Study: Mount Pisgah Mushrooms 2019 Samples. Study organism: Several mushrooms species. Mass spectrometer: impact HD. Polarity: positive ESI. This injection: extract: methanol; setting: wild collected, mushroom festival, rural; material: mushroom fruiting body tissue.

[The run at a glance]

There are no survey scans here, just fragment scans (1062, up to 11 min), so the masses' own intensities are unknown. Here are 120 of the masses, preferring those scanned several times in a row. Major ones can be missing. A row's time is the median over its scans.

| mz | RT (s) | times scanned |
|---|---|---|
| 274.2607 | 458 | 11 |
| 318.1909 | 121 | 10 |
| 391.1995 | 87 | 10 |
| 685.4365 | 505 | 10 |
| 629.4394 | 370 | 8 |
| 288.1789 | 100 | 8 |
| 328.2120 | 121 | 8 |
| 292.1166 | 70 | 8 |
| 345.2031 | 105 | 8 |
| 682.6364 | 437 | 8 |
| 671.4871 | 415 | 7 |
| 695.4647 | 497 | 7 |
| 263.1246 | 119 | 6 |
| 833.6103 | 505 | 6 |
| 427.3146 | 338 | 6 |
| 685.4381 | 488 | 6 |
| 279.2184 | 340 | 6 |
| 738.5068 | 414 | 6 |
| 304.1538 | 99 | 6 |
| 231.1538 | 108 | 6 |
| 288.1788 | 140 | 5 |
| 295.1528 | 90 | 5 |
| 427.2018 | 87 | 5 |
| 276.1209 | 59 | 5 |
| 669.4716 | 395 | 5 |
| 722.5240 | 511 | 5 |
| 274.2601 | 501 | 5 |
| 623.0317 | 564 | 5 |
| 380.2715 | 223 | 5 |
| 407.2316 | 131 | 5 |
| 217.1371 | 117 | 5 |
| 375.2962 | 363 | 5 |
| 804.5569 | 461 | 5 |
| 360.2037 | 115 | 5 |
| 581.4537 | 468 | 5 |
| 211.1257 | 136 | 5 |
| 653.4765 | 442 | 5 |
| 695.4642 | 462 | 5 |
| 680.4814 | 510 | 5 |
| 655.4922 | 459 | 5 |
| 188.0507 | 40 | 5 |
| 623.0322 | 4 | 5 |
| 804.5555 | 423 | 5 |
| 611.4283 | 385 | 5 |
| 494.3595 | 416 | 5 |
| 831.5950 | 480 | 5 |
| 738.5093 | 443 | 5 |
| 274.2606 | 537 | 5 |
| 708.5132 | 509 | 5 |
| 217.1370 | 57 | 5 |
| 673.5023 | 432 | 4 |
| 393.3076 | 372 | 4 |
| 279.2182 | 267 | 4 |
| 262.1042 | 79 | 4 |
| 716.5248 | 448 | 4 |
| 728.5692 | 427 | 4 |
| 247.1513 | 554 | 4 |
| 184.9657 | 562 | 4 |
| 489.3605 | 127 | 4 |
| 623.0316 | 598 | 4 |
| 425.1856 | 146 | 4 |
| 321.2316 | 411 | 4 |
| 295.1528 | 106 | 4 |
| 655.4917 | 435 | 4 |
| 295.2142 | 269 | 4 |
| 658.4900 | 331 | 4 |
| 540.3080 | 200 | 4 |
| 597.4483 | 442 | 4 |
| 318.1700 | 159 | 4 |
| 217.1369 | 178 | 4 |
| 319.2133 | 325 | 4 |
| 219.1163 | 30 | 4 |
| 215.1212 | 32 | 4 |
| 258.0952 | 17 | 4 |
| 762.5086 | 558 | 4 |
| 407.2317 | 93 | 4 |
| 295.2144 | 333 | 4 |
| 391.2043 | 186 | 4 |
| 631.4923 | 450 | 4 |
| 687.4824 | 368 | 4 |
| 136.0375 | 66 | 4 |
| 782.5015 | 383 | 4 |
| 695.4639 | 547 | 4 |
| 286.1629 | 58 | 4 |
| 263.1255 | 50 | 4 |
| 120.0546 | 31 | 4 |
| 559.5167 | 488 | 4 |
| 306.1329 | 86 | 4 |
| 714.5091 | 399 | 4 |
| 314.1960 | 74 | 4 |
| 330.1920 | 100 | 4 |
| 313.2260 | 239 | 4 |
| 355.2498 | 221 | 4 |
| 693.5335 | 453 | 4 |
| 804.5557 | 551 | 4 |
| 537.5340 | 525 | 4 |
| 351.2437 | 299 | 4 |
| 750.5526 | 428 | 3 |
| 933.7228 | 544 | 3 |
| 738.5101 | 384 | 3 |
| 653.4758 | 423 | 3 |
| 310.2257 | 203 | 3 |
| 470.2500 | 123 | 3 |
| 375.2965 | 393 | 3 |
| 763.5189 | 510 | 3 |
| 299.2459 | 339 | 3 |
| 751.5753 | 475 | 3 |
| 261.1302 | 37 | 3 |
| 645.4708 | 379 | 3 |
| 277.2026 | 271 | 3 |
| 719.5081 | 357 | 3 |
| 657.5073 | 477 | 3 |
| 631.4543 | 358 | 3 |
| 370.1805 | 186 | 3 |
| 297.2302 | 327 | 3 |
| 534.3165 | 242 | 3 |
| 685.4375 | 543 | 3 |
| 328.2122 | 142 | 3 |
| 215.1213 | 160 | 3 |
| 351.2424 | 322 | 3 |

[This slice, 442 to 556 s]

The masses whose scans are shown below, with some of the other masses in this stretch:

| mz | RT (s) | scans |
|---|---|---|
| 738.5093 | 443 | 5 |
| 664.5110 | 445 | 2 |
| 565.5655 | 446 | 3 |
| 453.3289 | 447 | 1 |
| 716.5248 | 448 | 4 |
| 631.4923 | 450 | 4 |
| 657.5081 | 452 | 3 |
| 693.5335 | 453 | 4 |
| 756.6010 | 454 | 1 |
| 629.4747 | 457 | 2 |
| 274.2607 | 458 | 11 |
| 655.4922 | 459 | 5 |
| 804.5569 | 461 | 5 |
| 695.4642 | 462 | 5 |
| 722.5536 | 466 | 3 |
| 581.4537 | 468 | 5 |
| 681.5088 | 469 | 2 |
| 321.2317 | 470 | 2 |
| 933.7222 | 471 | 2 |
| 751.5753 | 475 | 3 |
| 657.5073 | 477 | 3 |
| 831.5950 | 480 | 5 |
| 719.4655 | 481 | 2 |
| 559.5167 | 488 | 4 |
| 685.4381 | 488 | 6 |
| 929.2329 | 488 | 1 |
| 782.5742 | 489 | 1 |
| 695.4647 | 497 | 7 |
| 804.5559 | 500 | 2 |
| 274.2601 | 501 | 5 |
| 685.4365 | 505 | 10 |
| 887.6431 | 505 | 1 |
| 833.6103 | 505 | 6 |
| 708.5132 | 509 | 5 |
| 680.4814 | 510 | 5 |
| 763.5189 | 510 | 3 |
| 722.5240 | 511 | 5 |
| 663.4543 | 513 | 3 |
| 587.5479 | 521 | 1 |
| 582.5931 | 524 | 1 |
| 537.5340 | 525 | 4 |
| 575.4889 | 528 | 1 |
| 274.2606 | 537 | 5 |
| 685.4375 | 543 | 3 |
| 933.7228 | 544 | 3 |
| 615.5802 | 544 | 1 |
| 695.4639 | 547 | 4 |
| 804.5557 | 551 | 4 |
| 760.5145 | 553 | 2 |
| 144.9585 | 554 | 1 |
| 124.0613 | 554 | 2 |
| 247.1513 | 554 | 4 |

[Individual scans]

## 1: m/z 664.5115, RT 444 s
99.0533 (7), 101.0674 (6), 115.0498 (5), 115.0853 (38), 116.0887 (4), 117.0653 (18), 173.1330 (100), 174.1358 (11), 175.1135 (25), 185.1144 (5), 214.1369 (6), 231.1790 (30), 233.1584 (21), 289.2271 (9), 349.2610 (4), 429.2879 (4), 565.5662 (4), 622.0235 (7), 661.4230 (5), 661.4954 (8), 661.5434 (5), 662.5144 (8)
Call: Low-mass fragments fit 173.1330 C13H17+, 117.0653 C4H9N2O2+, 115.0498 C4H7N2O2+.

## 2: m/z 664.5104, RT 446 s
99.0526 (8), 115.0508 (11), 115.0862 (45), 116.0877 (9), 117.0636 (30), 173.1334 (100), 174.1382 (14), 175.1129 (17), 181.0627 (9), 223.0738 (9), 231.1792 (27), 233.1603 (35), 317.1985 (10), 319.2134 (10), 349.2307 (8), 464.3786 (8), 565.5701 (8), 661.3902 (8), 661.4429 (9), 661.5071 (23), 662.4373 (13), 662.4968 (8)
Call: Low-mass fragments fit 173.1334 C13H17+, 115.0862 C5H11N2O+.

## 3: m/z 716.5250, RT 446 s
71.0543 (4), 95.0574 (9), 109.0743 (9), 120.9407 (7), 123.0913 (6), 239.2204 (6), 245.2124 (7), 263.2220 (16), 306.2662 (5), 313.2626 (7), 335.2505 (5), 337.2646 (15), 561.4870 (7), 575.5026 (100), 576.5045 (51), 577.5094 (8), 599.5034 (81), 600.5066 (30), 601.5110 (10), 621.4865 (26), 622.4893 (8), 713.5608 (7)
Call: Fragments are those of a phosphatidylethanolamine. Mass fits PE 34:2, C39H74NO8P, as [M+H]+.
Peak formulas, by exact mass: 621.4865 C34H70O7P+ loss of C5H5NO; 575.5026 C37H67O4+ loss of C2H8NO4P; 561.4870 C36H65O4+ loss of C3H10NO4P; 263.2220 C14H31O4+; 245.2124 C14H29O3+

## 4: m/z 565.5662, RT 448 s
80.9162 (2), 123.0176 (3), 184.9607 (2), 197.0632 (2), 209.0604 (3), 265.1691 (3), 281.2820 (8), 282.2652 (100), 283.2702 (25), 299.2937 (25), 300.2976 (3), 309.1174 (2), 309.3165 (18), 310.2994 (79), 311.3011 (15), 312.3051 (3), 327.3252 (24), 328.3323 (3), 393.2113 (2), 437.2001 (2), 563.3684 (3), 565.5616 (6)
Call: Ranked ion formulas (unconfirmed): C36H73N2O2+ 0.34.

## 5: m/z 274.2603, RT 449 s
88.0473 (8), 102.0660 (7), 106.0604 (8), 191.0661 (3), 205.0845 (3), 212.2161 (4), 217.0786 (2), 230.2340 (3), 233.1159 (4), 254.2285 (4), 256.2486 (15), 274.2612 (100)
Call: Mass differences fit H2O to 256.2486. Low-mass fragments fit 102.0660 C3H8N3O+.

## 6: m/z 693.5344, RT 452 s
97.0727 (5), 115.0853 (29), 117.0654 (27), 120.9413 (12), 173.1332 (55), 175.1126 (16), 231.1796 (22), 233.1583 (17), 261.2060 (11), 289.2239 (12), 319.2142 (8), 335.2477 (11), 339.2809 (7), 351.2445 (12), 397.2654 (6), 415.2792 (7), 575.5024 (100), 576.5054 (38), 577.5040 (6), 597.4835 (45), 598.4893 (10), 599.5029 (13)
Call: Low-mass fragments fit 173.1332 C13H17+, 117.0654 C4H9N2O2+.

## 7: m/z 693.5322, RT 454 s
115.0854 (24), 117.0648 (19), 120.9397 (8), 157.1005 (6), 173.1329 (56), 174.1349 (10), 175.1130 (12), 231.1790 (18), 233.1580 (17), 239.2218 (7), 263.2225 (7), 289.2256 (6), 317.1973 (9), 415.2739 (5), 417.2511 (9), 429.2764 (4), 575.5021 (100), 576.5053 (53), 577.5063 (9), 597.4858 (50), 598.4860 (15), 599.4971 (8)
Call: Low-mass fragments fit 173.1329 C13H17+, 157.1005 C12H13+.

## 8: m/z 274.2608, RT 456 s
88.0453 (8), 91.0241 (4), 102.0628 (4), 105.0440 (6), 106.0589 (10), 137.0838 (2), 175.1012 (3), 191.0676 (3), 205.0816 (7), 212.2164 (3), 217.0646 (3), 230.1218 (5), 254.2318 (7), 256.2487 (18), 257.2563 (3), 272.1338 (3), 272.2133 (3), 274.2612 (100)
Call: Mass differences fit H2O to 256.2487.

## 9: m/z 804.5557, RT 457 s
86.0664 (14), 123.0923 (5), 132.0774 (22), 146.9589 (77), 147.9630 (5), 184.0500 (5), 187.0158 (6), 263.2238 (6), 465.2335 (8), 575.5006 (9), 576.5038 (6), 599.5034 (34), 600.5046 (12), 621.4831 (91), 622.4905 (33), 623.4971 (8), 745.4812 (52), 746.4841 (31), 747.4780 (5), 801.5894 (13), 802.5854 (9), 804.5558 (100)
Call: Tentatively the lipid PC 36:4 (C44H80NO8P, [M+Na]+). This scan alone may not settle the call.
Peak formulas, by exact mass: 804.5558 precursor; 746.4841 C41H72NaO8P+•; 745.4812 C41H71NaO8P+ loss of C3H9N; 622.4905 C35H70NNaO4P+ loss of C9H10O4; 132.0774 C7H11NNa+

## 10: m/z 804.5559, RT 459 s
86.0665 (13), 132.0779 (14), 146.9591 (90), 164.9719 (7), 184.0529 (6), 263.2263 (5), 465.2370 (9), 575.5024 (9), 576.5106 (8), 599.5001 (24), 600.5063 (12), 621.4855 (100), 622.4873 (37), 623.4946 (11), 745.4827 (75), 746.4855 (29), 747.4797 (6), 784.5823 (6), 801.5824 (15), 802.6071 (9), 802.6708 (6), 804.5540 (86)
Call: Tentatively the lipid PC 36:4 (C44H80NO8P, [M+Na]+). This scan alone may not settle the call.
Peak formulas, by exact mass: 804.5540 precursor; 465.2370 C23H39NaO6P+; 164.9719 C5H3NaO3P+; 132.0779 C7H11NNa+

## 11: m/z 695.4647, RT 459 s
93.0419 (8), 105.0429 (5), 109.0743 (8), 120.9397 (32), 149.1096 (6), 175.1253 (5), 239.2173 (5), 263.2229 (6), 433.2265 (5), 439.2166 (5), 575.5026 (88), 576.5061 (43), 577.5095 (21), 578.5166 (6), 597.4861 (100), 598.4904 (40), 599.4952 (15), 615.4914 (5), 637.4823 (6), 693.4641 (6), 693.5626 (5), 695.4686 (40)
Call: Probably PA 34:2, C37H69O8P, as [M+Na]+.
Peak formulas, by exact mass: 597.4861 C37H66NaO4+ loss of H3PO4; 575.5026 C35H68NaO4+ loss of C2HO4P; 263.2229 C14H31O4+

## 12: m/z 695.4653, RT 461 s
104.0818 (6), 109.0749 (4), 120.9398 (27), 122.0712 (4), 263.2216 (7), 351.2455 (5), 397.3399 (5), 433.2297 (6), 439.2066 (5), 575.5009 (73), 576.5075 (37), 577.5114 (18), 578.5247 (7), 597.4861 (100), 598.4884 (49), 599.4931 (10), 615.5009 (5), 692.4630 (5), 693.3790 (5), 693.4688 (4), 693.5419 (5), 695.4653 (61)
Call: Probably PA 34:2, C37H69O8P, as [M+Na]+.
Peak formulas, by exact mass: 695.4653 precursor; 597.4861 C37H66NaO4+ loss of H3PO4; 575.5009 C35H68NaO4+ loss of C2HO4P; 263.2216 C14H31O4+

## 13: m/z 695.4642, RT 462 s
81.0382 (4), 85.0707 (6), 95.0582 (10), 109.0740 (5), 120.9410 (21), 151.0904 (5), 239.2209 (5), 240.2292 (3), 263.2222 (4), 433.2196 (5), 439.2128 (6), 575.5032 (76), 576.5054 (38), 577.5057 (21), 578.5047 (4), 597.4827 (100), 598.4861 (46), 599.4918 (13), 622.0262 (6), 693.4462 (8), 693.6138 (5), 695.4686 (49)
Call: Probably PA 34:2, C37H69O8P, as [M+Na]+.
Peak formulas, by exact mass: 695.4686 precursor; 597.4827 C37H66NaO4+ loss of H3PO4; 575.5032 C35H68NaO4+ loss of C2HO4P; 263.2222 C14H31O4+

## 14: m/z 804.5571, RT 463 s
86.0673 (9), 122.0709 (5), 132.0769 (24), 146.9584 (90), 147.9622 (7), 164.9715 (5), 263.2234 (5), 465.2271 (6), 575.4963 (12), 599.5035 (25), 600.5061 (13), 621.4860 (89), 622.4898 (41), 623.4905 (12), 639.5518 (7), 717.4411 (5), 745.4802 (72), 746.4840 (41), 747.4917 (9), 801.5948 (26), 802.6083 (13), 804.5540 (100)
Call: Ion formula probably C44H80NNaO8P+. This scan alone may not settle the call.
Peak formulas, by exact mass: 804.5540 precursor; 747.4917 C41H73NaO8P+ loss of C3H7N; 746.4840 C41H72NaO8P+•; 745.4802 C41H71NaO8P+ loss of C3H9N; 600.5061 C33H72NNaO4P+; 164.9715 C5H3NaO3P+

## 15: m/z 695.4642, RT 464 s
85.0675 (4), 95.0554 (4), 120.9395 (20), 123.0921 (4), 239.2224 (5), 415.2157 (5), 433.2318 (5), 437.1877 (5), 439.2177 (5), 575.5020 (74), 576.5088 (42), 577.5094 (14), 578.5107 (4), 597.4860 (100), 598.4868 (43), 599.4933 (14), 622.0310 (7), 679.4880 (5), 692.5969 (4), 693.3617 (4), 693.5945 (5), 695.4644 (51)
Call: Probably PA 34:2, C37H69O8P, as [M+Na]+.
Peak formulas, by exact mass: 695.4644 precursor; 597.4860 C37H66NaO4+ loss of H3PO4; 575.5020 C35H68NaO4+ loss of C2HO4P; 433.2318 C19H39NaO7P+

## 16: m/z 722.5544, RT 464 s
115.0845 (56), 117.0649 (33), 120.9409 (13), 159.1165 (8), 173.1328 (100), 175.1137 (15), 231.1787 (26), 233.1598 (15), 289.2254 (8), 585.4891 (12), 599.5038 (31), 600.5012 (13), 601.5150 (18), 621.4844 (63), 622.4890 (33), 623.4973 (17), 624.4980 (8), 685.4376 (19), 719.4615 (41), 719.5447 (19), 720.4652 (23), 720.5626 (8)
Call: Low-mass fragments fit 173.1328 C13H17+, 159.1165 C12H15+.

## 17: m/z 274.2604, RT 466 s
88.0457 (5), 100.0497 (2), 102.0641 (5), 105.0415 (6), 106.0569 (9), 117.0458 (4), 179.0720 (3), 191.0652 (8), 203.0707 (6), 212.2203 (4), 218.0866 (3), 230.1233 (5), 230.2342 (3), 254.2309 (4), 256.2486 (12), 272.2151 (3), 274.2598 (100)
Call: Mass differences fit H2O to 256.2486.

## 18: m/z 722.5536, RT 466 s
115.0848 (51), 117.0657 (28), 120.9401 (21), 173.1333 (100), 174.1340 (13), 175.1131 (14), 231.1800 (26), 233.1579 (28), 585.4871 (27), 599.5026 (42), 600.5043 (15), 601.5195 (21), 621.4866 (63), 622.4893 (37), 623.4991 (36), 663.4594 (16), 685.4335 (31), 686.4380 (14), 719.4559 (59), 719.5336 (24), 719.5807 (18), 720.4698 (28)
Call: Low-mass fragments fit 173.1333 C13H17+, 117.0657 C4H9N2O2+.

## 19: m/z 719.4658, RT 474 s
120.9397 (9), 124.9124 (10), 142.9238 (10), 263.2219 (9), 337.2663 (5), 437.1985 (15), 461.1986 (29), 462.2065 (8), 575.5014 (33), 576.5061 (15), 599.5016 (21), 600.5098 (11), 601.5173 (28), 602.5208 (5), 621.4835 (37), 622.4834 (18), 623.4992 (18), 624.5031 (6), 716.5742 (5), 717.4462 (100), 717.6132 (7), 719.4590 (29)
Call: Ion formula probably C39H69NaO8P+.

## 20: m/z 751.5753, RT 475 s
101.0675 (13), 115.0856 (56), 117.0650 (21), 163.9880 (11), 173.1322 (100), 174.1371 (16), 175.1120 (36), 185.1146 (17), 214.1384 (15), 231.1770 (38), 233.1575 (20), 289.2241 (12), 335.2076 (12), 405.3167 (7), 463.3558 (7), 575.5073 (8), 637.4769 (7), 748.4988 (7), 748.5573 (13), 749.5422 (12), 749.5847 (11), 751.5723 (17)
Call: Low-mass fragments fit 173.1322 C13H17+, 117.0650 C4H9N2O2+.

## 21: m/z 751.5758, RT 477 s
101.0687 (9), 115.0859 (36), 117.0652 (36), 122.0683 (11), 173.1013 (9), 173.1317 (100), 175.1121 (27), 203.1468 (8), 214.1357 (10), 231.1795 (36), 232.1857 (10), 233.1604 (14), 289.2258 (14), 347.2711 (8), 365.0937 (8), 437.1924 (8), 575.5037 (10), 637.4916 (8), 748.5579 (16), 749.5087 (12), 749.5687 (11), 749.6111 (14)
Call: Low-mass fragments fit 173.1317 C13H17+, 117.0652 C4H9N2O2+, 115.0859 C5H11N2O+.

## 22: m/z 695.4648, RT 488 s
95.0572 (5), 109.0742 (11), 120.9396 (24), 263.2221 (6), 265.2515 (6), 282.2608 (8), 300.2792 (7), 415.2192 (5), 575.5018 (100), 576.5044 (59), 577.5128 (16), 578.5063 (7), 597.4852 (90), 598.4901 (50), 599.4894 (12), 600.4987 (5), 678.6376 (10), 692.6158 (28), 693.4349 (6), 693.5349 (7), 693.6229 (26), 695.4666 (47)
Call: Probably PA 34:2, C37H69O8P, as [M+Na]+.
Peak formulas, by exact mass: 695.4666 precursor; 598.4901 C37H67NaO4+•; 597.4852 C37H66NaO4+ loss of H3PO4; 575.5018 C35H68NaO4+ loss of C2HO4P; 263.2221 C14H31O4+

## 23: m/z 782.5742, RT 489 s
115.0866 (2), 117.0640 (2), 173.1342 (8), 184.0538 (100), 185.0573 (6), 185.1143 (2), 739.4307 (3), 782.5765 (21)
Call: Ion formula probably C44H81NO8P+. Another ion of the same compound would help confirm this.

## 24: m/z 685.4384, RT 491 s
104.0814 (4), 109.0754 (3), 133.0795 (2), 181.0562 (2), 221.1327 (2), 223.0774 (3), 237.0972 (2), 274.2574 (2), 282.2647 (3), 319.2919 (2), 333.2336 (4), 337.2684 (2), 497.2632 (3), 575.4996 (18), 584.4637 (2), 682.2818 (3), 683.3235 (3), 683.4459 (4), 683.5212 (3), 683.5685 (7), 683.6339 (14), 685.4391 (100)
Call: Low-mass fragments fit 109.0754 C6H9N2+, 104.0814 C3H10N3O+.

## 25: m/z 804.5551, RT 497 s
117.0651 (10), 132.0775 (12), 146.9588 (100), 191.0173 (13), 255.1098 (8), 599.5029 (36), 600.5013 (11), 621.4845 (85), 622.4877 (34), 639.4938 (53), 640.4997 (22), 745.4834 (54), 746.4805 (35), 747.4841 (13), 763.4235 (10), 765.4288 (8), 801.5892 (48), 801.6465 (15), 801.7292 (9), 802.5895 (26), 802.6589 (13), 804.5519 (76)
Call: Ion formula probably C44H80NNaO8P+. This scan alone may not settle the call.

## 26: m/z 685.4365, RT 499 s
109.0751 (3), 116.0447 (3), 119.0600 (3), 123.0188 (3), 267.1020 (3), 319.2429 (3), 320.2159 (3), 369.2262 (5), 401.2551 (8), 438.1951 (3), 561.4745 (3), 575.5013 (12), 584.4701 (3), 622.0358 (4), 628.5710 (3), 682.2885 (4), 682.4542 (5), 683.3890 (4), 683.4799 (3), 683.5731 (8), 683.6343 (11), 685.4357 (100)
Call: Ion formula probably C42H63NaO4P+. Another ion of the same compound would help confirm this.

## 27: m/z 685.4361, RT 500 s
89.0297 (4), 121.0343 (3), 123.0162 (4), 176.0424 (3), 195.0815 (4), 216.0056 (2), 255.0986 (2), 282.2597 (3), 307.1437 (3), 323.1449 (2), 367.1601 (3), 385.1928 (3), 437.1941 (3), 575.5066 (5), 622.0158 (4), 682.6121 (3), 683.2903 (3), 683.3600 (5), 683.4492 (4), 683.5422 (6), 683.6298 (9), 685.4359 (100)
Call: Ion formula probably C42H63NaO4P+. Another ion of the same compound would help confirm this.

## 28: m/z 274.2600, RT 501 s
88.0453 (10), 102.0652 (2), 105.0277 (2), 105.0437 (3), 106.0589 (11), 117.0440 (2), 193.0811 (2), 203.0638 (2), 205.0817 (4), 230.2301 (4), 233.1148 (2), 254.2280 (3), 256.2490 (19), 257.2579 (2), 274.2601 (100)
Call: Mass differences fit H2O to 256.2490.

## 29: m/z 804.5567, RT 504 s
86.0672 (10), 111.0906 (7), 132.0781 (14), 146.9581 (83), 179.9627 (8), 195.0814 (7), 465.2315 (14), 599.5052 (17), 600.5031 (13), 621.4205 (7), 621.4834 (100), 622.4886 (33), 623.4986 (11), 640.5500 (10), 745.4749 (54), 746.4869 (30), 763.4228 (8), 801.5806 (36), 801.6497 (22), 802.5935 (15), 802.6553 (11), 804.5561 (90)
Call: Tentatively the lipid PC 36:4 (C44H80NO8P, [M+Na]+). This scan alone may not settle the call.
Peak formulas, by exact mass: 804.5561 precursor; 746.4869 C41H72NaO8P+•; 745.4749 C41H71NaO8P+ loss of C3H9N; 599.5052 C39H67O4+; 195.0814 C14H11O+; 132.0781 C7H11NNa+

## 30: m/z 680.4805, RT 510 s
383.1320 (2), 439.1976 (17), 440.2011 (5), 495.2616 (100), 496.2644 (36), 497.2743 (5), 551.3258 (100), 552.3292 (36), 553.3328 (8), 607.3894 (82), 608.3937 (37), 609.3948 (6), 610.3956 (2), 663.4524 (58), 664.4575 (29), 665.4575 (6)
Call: Ion formula probably C42H67NO4P+. This scan alone may not settle the call.

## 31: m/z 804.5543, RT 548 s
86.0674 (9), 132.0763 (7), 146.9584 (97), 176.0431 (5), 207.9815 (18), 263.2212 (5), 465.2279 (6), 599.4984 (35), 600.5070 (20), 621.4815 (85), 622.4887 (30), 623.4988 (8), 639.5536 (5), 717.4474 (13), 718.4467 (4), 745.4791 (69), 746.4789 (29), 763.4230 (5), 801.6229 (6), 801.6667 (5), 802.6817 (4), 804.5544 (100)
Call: Ion formula probably C44H80NNaO8P+. This scan alone may not settle the call.
Peak formulas, by exact mass: 804.5544 precursor; 745.4791 C41H71NaO8P+ loss of C3H9N; 717.4474 C39H67NaO8P+ loss of C5H13N; 600.5070 C33H72NNaO4P+; 263.2212 C14H31O4+

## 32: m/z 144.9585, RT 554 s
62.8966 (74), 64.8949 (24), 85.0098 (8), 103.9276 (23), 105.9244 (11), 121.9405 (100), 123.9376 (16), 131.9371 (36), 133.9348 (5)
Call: Reads as inorganic or metal-containing ion.

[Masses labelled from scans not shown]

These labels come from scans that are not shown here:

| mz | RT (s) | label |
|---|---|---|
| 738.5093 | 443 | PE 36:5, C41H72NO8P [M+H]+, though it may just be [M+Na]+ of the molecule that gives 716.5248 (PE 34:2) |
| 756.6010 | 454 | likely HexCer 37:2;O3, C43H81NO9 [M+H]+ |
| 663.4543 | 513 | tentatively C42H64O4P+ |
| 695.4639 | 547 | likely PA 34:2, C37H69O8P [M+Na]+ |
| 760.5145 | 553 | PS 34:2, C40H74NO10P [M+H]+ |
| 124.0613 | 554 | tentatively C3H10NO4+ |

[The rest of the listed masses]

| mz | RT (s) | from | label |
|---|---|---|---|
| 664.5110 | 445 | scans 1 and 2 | no label |
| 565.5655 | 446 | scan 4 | no label |
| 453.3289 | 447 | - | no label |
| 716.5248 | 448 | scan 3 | PE 34:2, C39H74NO8P [M+H]+ |
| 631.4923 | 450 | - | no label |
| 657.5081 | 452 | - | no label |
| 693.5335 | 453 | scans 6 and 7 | no label |
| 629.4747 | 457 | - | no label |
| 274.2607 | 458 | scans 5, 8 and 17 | no label |
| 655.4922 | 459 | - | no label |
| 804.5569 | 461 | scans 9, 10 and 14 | tentatively PC 36:4, C44H80NO8P [M+Na]+ |
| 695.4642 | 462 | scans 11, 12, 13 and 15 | likely PA 34:2, C37H69O8P [M+Na]+ |
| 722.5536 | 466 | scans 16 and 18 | no label |
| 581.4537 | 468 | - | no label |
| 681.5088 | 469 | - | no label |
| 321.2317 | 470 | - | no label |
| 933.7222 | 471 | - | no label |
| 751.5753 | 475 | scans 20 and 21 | no label |
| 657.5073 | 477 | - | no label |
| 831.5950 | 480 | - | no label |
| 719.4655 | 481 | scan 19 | tentatively C39H69NaO8P+ |
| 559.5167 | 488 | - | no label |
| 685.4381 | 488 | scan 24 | no label |
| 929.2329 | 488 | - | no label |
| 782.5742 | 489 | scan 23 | tentatively C44H81NO8P+ |
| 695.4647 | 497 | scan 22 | likely PA 34:2, C37H69O8P [M+Na]+ |
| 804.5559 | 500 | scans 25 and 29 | tentatively PC 36:4, C44H80NO8P [M+Na]+ |
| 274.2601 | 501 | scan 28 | no label |
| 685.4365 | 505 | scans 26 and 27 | tentatively C42H63NaO4P+ |
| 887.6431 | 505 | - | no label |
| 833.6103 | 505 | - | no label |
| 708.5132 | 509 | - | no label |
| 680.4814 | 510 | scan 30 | tentatively C42H67NO4P+ |
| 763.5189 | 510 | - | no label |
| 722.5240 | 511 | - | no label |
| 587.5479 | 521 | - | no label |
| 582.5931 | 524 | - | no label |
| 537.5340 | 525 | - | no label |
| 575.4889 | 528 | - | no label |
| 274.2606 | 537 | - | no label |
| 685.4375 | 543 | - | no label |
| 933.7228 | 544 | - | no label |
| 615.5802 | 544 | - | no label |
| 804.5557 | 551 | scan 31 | tentatively C44H80NNaO8P+ |
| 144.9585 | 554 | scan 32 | probably an inorganic or metal-containing ion |
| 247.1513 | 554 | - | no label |